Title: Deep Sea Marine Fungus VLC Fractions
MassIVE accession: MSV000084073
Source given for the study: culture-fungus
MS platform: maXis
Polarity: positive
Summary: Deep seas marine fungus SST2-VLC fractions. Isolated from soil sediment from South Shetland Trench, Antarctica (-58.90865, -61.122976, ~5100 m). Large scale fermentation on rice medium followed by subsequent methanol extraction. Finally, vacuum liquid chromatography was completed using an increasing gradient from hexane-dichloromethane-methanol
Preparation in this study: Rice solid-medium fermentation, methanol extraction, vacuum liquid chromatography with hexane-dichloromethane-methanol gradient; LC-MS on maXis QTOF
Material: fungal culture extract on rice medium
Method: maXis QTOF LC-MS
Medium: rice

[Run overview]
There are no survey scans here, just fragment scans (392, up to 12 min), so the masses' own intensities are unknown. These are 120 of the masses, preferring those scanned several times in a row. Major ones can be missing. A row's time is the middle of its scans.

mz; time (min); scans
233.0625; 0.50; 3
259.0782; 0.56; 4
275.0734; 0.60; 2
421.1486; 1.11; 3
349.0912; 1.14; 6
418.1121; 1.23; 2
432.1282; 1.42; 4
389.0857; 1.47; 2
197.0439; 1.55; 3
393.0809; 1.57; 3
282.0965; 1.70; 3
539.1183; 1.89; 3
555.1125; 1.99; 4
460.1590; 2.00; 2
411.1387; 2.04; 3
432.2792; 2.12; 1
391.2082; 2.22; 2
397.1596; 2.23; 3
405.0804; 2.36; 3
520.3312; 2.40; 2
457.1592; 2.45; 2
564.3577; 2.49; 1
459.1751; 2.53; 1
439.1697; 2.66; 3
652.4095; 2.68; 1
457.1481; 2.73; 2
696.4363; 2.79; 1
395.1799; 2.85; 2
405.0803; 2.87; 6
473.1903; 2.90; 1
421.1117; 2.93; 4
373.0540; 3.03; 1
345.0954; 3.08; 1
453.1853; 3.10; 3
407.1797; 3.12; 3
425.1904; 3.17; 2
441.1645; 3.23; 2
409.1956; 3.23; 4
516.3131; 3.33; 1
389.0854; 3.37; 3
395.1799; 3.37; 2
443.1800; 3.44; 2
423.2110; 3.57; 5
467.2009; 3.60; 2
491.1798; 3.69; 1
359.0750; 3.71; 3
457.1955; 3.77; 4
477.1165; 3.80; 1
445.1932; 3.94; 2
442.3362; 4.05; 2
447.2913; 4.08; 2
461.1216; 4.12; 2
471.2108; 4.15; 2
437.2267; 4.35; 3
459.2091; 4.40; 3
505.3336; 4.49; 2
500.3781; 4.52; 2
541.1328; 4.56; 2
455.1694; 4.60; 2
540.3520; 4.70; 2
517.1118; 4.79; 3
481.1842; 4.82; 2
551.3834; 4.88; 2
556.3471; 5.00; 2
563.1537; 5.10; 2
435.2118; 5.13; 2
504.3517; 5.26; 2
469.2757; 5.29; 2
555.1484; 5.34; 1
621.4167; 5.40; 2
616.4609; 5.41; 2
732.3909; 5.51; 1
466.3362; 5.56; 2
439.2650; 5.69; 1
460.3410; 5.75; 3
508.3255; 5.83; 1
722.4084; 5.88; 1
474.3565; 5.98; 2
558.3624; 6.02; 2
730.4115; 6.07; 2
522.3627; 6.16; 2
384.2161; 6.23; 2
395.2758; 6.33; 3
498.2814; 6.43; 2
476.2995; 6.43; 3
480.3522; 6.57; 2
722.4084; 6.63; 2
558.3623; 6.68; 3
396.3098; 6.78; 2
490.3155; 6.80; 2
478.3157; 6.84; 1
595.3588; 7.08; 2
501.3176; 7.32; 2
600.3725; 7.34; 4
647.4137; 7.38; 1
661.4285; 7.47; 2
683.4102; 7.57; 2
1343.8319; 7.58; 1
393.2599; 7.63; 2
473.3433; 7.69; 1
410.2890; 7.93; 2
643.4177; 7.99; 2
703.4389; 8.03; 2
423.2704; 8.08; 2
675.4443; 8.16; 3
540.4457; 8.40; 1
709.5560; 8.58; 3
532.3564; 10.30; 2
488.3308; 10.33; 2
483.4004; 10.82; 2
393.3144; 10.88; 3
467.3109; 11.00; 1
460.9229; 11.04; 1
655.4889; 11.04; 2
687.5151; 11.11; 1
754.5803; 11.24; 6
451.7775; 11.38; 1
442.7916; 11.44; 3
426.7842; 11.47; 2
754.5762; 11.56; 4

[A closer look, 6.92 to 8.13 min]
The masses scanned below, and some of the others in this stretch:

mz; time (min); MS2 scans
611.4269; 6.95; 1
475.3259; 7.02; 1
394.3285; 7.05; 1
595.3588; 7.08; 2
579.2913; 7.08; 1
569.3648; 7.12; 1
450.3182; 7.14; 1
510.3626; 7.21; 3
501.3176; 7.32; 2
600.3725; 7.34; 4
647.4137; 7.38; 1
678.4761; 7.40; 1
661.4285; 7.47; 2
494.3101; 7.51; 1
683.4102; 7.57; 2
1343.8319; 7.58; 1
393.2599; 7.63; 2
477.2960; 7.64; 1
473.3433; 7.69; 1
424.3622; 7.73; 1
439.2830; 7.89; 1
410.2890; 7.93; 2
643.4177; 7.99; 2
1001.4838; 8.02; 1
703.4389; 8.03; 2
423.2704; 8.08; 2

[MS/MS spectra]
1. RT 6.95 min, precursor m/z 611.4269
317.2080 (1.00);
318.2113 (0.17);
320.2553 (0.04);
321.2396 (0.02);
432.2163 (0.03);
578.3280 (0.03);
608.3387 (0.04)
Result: Tentative composition C36H60NaO6+.
Peaks:
- 317.2080 C18H30NaO3+

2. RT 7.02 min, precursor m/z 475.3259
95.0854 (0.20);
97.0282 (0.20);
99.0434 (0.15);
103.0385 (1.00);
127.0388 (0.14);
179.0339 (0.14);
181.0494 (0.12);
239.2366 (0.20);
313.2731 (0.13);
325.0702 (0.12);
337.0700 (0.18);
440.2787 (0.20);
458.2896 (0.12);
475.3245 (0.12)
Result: Mass differences fit C6H10O5 to 313.2731. Fragments with one fitting formula: 127.0388 C6H7O3+, 103.0385 C4H7O3+, 99.0434 C5H7O2+, 97.0282 C5H5O2+, 95.0854 C7H11+. Tentative formulas, best first: C25H47O8+ 0.17; C26H43N4O4+ 0.09.

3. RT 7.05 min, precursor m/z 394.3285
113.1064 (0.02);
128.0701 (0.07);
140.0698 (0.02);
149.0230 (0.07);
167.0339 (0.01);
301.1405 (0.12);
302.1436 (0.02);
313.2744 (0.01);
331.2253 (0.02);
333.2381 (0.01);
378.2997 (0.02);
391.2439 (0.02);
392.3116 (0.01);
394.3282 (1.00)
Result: Fragments with one fitting formula: 140.0698 C7H10NO2+, 128.0701 C6H10NO2+, 113.1064 C6H13N2+.

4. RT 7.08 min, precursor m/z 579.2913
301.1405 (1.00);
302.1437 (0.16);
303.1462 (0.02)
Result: Composition C32H44NaO8+; not identified further.
Peaks:
- 301.1405 C16H22NaO4+

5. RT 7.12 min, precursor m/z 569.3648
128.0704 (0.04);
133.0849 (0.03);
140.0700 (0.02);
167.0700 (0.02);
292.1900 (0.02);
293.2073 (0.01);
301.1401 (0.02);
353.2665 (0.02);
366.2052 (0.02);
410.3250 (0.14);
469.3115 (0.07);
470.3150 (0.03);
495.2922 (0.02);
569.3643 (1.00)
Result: Fragments with one fitting formula: 167.0700 C9H11O3+, 140.0700 C7H10NO2+, 128.0704 C6H10NO2+.

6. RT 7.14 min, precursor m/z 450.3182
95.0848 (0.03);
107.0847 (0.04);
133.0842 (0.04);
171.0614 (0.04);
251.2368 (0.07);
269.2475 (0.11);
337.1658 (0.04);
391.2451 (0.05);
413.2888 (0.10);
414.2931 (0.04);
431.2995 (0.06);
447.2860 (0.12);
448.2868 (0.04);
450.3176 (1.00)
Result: Mass differences fit C3H9N to 391.2451. Fragments with one fitting formula: 107.0847 C8H11+, 95.0848 C7H11+.

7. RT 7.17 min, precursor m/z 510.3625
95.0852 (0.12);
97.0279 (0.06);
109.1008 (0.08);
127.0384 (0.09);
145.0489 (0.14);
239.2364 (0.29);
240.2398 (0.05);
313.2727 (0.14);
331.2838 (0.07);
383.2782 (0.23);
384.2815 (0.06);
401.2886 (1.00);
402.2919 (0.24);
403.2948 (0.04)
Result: Tentative formulas, best first: C25H52NO9+ 0.50; C26H56NO4S2+ 0.48. Top candidate: [M+NH4]+ of C25H48O9. Assuming C25H52NO9+: fragments: 401.2886 C22H41O6+, 383.2782 C22H39O5+, 331.2838 C19H39O4+, 313.2727 C19H37O3+, 239.2364 C16H31O+, 145.0489 C6H9O4+, 127.0384 C6H7O3+, 109.1008 C8H13+, 97.0279 C5H5O2+, 95.0852 C7H11+. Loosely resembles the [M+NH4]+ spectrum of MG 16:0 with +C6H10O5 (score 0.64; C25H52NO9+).

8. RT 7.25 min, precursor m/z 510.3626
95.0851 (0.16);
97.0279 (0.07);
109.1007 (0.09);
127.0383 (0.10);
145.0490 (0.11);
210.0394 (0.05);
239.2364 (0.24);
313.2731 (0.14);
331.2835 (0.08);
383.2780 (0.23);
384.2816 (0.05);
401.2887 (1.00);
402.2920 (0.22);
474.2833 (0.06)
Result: Fragments with one fitting formula: 145.0490 C6H9O4+, 127.0383 C6H7O3+, 109.1007 C8H13+, 97.0279 C5H5O2+, 95.0851 C7H11+. Tentative formulas, best first: C25H52NO9+ 0.42. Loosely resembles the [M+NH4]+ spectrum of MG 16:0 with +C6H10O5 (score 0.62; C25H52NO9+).

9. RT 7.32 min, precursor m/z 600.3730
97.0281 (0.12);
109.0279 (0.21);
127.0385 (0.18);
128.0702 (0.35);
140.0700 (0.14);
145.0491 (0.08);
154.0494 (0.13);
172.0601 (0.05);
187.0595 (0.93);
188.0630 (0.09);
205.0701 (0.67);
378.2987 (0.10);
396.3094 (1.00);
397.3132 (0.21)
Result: Ion C31H54NO10+, likely [M+H]+ of C31H53NO10; structure open. Likely class: Fatty Acyls.
Candidates for C31H53NO10 [M+H]+, with the chance of each:
- epicoccamide C, CC(=O)OCC1OC(OCCCCCCCCCCCCCCC(C)C(O)=C2C(=O)C(C)N(C)C2=O)C(O)C(O)C1O 14%
- Epicoccamide B, CC(=O)OC1C(O)C(CO)OC(OCCCCCCCCCCCCCCC(C)C(O)=C2C(=O)C(C)N(C)C2=O)C1O 9%
- other 77%
Peaks:
- 97.0281 C5H5O2+
- 109.0279 C6H5O2+
- 127.0385 C6H7O3+
- 128.0702 C6H10NO2+
- 140.0700 C7H10NO2+
- 145.0491 C6H9O4+
- 154.0494 C7H8NO3+
- 172.0601 C7H10NO4+
- 187.0595 C8H11O5+
- 205.0701 C8H13O6+
- 378.2987 C23H40NO3+
- 396.3094 C23H42NO4+

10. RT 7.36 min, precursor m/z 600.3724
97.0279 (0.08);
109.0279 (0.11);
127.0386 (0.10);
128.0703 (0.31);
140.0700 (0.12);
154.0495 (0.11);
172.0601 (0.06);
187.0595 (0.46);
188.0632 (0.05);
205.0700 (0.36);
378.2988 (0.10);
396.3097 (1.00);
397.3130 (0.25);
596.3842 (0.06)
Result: Ion C31H54NO10+, likely [M+H]+ of C31H53NO10; structure open. Likely class: Fatty Acyls.
Candidates for C31H53NO10 [M+H]+, with the chance of each:
- epicoccamide C, CC(=O)OCC1OC(OCCCCCCCCCCCCCCC(C)C(O)=C2C(=O)C(C)N(C)C2=O)C(O)C(O)C1O 14%
- Epicoccamide B, CC(=O)OC1C(O)C(CO)OC(OCCCCCCCCCCCCCCC(C)C(O)=C2C(=O)C(C)N(C)C2=O)C1O 9%
- other 77%
Peaks:
- 97.0279 C5H5O2+
- 109.0279 C6H5O2+
- 127.0386 C6H7O3+
- 128.0703 C6H10NO2+
- 140.0700 C7H10NO2+
- 154.0495 C7H8NO3+
- 172.0601 C7H10NO4+
- 187.0595 C8H11O5+
- 205.0700 C8H13O6+
- 378.2988 C23H40NO3+
- 396.3097 C23H42NO4+

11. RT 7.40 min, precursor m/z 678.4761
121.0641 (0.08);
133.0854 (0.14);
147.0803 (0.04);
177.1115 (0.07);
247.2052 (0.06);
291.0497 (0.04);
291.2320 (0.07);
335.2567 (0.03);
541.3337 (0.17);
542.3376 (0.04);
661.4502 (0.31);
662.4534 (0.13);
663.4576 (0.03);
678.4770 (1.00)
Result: Ion C35H68NO11+, likely [M+NH4]+ of C35H64O11; structure open. Likely class: Phenol ethers.
Candidates for C35H64O11 [M+NH4]+, with the chance of each:
- CCCCCCCCCc1ccc(OCCOCCOCCOCCOCCOCCOCCOCCOCCOCCO)cc1 45%
- CCCCCCCCCc1ccccc1OCCOCCOCCOCCOCCOCCOCCOCCOCCOCCO 10%
- other 45%
Peaks:
- 121.0641 C8H9O+
- 133.0854 C6H13O3+
- 147.0803 C10H11O+
- 177.1115 C8H17O4+
- 247.2052 C17H27O+
- 335.2567 C21H35O3+
- 661.4502 C35H65O11+ (loss of NH3)
- 678.4770 C35H68NO11+ precursor

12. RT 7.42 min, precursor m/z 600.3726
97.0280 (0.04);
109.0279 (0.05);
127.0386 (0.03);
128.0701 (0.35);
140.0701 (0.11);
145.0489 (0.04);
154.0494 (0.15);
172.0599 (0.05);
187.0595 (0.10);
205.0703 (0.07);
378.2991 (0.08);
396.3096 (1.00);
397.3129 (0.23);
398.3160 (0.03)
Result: Ion C31H54NO10+, likely [M+H]+ of C31H53NO10; structure open. Likely class: Fatty Acyls.
Candidates for C31H53NO10 [M+H]+, with the chance of each:
- epicoccamide C, CC(=O)OCC1OC(OCCCCCCCCCCCCCCC(C)C(O)=C2C(=O)C(C)N(C)C2=O)C(O)C(O)C1O 14%
- Epicoccamide B, CC(=O)OC1C(O)C(CO)OC(OCCCCCCCCCCCCCCC(C)C(O)=C2C(=O)C(C)N(C)C2=O)C1O 9%
- other 77%
Peaks:
- 109.0279 C6H5O2+
- 128.0701 C6H10NO2+
- 140.0701 C7H10NO2+
- 154.0494 C7H8NO3+
- 172.0599 C7H10NO4+
- 187.0595 C8H11O5+
- 205.0703 C8H13O6+
- 378.2991 C23H40NO3+
- 396.3096 C23H42NO4+

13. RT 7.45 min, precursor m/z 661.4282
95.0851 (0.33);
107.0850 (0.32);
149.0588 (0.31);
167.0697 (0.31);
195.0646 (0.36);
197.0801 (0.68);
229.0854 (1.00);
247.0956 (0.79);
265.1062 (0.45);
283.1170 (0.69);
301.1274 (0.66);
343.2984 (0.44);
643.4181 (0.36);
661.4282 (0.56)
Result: Ion C38H61O9+, likely [M+H]+ of C38H60O9; structure open. Likely class: Prenol lipids.
Peaks:
- 95.0851 C7H11+
- 107.0850 C8H11+
- 149.0588 C9H9O2+
- 167.0697 C9H11O3+
- 195.0646 C10H11O4+
- 197.0801 C10H13O4+
- 229.0854 C14H13O3+
- 247.0956 C14H15O4+
- 265.1062 C14H17O5+
- 283.1170 C14H19O6+
- 301.1274 C14H21O7+
- 343.2984 C24H39O+
- 643.4181 C38H59O8+ (loss of H2O)
- 661.4282 C38H61O9+ precursor

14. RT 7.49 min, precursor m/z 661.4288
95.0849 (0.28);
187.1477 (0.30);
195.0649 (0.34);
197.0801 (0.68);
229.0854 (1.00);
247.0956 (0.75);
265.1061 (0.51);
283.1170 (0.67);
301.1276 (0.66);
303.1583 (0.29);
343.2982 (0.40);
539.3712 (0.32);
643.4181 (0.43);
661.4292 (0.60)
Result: Ion C38H61O9+, likely [M+H]+ of C38H60O9; structure open. Likely class: Prenol lipids.
Peaks:
- 95.0849 C7H11+
- 187.1477 C14H19+
- 195.0649 C10H11O4+
- 197.0801 C10H13O4+
- 229.0854 C14H13O3+
- 247.0956 C14H15O4+
- 265.1061 C14H17O5+
- 283.1170 C14H19O6+
- 301.1276 C14H21O7+
- 303.1583 C18H23O4+
- 343.2982 C24H39O+
- 539.3712 C34H51O5+ (loss of C4H10O4)
- 643.4181 C38H59O8+ (loss of H2O)
- 661.4292 C38H61O9+ precursor

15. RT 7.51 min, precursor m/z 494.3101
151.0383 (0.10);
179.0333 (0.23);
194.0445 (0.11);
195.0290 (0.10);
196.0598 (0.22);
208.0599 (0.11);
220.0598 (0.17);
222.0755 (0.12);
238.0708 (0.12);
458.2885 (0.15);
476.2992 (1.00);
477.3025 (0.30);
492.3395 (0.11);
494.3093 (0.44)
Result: The ion is best explained as C27H44NO7+.
Peaks:
- 151.0383 C8H7O3+
- 194.0445 C9H8NO4+
- 195.0290 C9H7O5+
- 196.0598 C9H10NO4+
- 208.0599 C10H10NO4+
- 220.0598 C11H10NO4+
- 222.0755 C11H12NO4+
- 238.0708 C11H12NO5+
- 458.2885 C27H40NO5+ (loss of 2 H2O)
- 476.2992 C27H42NO6+ (loss of H2O)
- 494.3093 C27H44NO7+ precursor

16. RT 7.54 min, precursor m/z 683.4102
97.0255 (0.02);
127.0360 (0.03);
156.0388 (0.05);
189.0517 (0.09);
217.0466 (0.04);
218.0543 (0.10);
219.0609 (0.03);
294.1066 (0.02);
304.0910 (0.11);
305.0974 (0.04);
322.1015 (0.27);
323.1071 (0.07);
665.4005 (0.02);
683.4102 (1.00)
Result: Ion C38H60NaO9+, likely [M+Na]+ of C38H60O9; structure open. Likely class: Prenol lipids.
Peaks:
- 97.0255 C3H6NaO2+
- 127.0360 C4H8NaO3+
- 189.0517 C9H10NaO3+
- 217.0466 C10H10NaO4+
- 218.0543 C10H11NaO4+•
- 304.0910 C14H17NaO6+•
- 322.1015 C14H19NaO7+•
- 665.4005 C38H58NaO8+ (loss of H2O)
- 683.4102 C38H60NaO9+ precursor

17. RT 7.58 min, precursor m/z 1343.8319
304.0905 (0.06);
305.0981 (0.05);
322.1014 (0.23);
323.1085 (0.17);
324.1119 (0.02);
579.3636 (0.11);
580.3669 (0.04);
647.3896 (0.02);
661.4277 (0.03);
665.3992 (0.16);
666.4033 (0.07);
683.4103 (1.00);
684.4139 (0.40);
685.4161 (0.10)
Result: Elutes with scan 16, and together they fit one molecule, C38H60O9, as [M+Na]+ there and [2M+Na]+ here. The ion is then C76H120NaO18+.

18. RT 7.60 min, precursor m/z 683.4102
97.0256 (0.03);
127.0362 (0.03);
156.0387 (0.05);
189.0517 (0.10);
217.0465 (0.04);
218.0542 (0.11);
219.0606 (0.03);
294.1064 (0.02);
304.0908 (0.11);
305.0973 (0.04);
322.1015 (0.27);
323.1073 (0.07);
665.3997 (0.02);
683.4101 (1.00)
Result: Ion C38H60NaO9+, likely [M+Na]+ of C38H60O9; structure open. Likely class: Prenol lipids.
Peaks:
- 97.0256 C3H6NaO2+
- 127.0362 C4H8NaO3+
- 189.0517 C9H10NaO3+
- 217.0465 C10H10NaO4+
- 218.0542 C10H11NaO4+•
- 304.0908 C14H17NaO6+•
- 322.1015 C14H19NaO7+•
- 665.3997 C38H58NaO8+ (loss of H2O)
- 683.4101 C38H60NaO9+ precursor

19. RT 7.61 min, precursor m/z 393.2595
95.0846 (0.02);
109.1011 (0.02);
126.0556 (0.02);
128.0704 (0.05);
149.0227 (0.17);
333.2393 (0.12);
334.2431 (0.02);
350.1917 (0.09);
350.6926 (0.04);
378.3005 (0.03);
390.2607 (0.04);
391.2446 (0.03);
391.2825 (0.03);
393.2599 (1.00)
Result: Ion C21H38NaO5+, likely [M+Na]+ of C21H38O5; structure open.

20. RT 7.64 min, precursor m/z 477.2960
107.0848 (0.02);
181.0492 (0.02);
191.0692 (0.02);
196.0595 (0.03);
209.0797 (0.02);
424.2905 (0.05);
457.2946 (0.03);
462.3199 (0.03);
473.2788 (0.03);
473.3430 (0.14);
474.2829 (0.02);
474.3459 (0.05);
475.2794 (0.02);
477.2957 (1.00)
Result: Fragments with one fitting formula: 107.0848 C8H11+.

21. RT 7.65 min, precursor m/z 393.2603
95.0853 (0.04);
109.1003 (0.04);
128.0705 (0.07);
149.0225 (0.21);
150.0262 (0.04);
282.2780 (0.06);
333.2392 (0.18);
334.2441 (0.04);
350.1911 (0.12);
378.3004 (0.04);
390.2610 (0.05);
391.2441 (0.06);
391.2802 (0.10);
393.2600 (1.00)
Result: Ion C21H38NaO5+, likely [M+Na]+ of C21H38O5; structure open.

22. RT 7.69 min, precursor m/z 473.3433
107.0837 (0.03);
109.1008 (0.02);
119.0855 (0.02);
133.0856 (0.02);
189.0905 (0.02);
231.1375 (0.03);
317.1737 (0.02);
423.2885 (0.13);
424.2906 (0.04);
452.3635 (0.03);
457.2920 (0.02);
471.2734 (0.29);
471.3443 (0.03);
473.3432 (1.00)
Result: Tentative composition C24H50NaO7+. Another ion of the same compound would help confirm this.

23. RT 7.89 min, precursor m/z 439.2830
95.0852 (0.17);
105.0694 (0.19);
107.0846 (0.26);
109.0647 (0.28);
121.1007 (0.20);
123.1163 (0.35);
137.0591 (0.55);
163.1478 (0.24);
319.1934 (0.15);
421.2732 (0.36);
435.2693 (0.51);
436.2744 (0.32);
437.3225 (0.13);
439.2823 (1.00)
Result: Composition C28H39O4+; not identified further.
Peaks:
- 95.0852 C7H11+
- 105.0694 C8H9+
- 107.0846 C8H11+
- 109.0647 C7H9O+
- 121.1007 C9H13+
- 123.1163 C9H15+
- 137.0591 C8H9O2+
- 163.1478 C12H19+
- 421.2732 C28H37O3+ (loss of H2O)
- 439.2823 C28H39O4+ precursor

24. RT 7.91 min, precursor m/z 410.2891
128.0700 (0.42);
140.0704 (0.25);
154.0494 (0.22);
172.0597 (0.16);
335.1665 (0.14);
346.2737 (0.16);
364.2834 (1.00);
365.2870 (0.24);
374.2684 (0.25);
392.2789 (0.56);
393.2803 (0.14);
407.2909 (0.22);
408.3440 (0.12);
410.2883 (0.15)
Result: Ion C23H40NO5+, likely [M+H]+ of C23H39NO5; structure open.
Peaks:
- 128.0700 C6H10NO2+
- 140.0704 C7H10NO2+
- 154.0494 C7H8NO3+
- 172.0597 C7H10NO4+
- 346.2737 C22H36NO2+ (loss of CH2O2 + H2O)
- 364.2834 C22H38NO3+ (loss of CH2O2)
- 374.2684 C23H36NO3+ (loss of 2 H2O)
- 392.2789 C23H38NO4+ (loss of H2O)
- 410.2883 C23H40NO5+ precursor

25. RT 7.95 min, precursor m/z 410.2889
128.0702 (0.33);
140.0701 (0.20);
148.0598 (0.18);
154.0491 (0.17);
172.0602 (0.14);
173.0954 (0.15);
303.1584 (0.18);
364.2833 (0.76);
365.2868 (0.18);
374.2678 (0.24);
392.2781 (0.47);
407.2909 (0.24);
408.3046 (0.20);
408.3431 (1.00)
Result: Ion C23H40NO5+, likely [M+H]+ of C23H39NO5; structure open.
Peaks:
- 128.0702 C6H10NO2+
- 140.0701 C7H10NO2+
- 148.0598 C5H10NO4+
- 154.0491 C7H8NO3+
- 172.0602 C7H10NO4+
- 173.0954 C12H13O+
- 364.2833 C22H38NO3+ (loss of CH2O2)
- 374.2678 C23H36NO3+ (loss of 2 H2O)
- 392.2781 C23H38NO4+ (loss of H2O)

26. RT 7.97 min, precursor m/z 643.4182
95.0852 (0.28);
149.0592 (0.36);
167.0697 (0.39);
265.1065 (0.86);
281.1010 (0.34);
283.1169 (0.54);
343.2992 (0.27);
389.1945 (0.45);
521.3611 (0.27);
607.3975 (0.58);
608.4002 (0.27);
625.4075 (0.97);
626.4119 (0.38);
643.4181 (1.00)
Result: Composition C38H59O8+; not identified further.
Peaks:
- 95.0852 C7H11+
- 149.0592 C9H9O2+
- 167.0697 C9H11O3+
- 265.1065 C14H17O5+
- 281.1010 C14H17O6+
- 283.1169 C14H19O6+
- 343.2992 C24H39O+
- 389.1945 C22H29O6+
- 521.3611 C34H49O4+ (loss of C4H10O4)
- 607.3975 C38H55O6+ (loss of 2 H2O)
- 625.4075 C38H57O7+ (loss of H2O)
- 643.4181 C38H59O8+ precursor

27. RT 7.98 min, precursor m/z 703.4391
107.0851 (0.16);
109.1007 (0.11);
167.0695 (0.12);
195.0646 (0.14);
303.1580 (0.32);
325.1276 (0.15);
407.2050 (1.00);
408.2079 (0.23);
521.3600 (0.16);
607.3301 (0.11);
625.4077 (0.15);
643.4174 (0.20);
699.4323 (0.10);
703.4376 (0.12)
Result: Tentative composition C40H63O10+.
Peaks:
- 107.0851 C8H11+
- 109.1007 C8H13+
- 167.0695 C9H11O3+
- 195.0646 C10H11O4+
- 303.1580 C18H23O4+
- 325.1276 C16H21O7+
- 407.2050 C22H31O7+
- 521.3600 C34H49O4+ (loss of C6H14O6)
- 625.4077 C38H57O7+ (loss of C2H6O3)
- 643.4174 C38H59O8+ (loss of C2H4O2)
- 703.4376 C40H63O10+ precursor

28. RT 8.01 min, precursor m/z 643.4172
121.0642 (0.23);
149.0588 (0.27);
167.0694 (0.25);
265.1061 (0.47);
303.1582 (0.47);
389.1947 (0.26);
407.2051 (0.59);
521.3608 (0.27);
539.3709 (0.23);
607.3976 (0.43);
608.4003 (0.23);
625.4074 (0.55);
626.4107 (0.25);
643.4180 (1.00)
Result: Composition C38H59O8+; not identified further. Likely class: Prenol lipids.
Peaks:
- 121.0642 C8H9O+
- 149.0588 C9H9O2+
- 167.0694 C9H11O3+
- 265.1061 C14H17O5+
- 303.1582 C18H23O4+
- 389.1947 C22H29O6+
- 407.2051 C22H31O7+
- 521.3608 C34H49O4+ (loss of C4H10O4)
- 539.3709 C34H51O5+ (loss of C4H8O3)
- 607.3976 C38H55O6+ (loss of 2 H2O)
- 625.4074 C38H57O7+ (loss of H2O)
- 643.4180 C38H59O8+ precursor

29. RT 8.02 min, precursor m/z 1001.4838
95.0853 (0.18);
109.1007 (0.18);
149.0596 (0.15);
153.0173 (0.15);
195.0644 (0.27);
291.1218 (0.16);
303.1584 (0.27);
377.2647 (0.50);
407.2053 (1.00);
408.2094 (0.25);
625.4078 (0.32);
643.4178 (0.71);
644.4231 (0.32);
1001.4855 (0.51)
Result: Fragments with one fitting formula: 109.1007 C8H13+, 95.0853 C7H11+.

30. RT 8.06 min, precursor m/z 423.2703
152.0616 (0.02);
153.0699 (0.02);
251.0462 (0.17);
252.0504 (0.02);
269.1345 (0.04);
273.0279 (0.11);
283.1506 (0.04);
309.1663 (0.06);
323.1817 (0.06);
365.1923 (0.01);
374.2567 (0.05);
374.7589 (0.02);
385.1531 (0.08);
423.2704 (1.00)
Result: Tentative composition C22H40NaO6+.

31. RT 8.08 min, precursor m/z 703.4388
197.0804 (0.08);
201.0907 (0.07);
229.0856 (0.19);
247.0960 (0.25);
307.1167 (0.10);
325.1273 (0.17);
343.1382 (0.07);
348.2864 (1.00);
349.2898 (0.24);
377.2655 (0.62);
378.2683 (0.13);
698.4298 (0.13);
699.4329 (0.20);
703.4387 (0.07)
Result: Tentative composition C40H63O10+. This scan alone may not settle the call.
Peaks:
- 197.0804 C10H13O4+
- 201.0907 C13H13O2+
- 229.0856 C14H13O3+
- 247.0960 C14H15O4+
- 307.1167 C16H19O6+
- 325.1273 C16H21O7+
- 343.1382 C16H23O8+
- 703.4387 C40H63O10+ precursor

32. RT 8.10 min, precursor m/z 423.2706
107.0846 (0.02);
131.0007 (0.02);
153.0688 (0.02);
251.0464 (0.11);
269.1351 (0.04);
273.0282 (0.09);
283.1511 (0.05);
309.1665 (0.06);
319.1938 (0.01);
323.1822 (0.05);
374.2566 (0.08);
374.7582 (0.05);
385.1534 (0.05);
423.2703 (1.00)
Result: Tentative composition C22H40NaO6+.

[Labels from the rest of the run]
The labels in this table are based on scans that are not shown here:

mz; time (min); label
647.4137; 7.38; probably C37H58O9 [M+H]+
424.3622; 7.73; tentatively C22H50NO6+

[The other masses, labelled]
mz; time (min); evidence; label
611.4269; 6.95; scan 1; tentatively C36H60NaO6+
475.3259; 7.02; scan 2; unknown
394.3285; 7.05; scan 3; unknown
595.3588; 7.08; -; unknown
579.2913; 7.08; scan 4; C32H44NaO8+
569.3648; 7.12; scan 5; unknown
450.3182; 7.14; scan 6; unknown
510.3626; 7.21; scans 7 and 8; unknown
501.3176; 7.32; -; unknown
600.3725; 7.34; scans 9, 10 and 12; probably C31H53NO10 [M+H]+
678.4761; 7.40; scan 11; probably C35H64O11 [M+NH4]+
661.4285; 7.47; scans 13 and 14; probably C38H60O9 [M+H]+
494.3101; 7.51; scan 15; C27H44NO7+
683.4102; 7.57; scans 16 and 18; probably C38H60O9 [M+Na]+
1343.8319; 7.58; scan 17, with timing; probably [2M+Na]+ of the molecule that gives 683.4102 (C38H60O9)
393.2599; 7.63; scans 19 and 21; probably C21H38O5 [M+Na]+
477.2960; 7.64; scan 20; unknown
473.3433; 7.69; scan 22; tentatively C24H50NaO7+
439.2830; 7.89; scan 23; C28H39O4+
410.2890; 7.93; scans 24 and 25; probably C23H39NO5 [M+H]+
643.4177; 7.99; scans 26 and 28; C38H59O8+
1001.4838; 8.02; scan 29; unknown
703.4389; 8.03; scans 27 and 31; tentatively C40H63O10+
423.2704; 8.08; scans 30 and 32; tentatively C22H40NaO6+

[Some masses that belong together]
- At 7.57 min, 2 masses probably come from one molecule, C38H60O9: 683.4102 [M+Na]+ and 1343.8319 [2M+Na]+.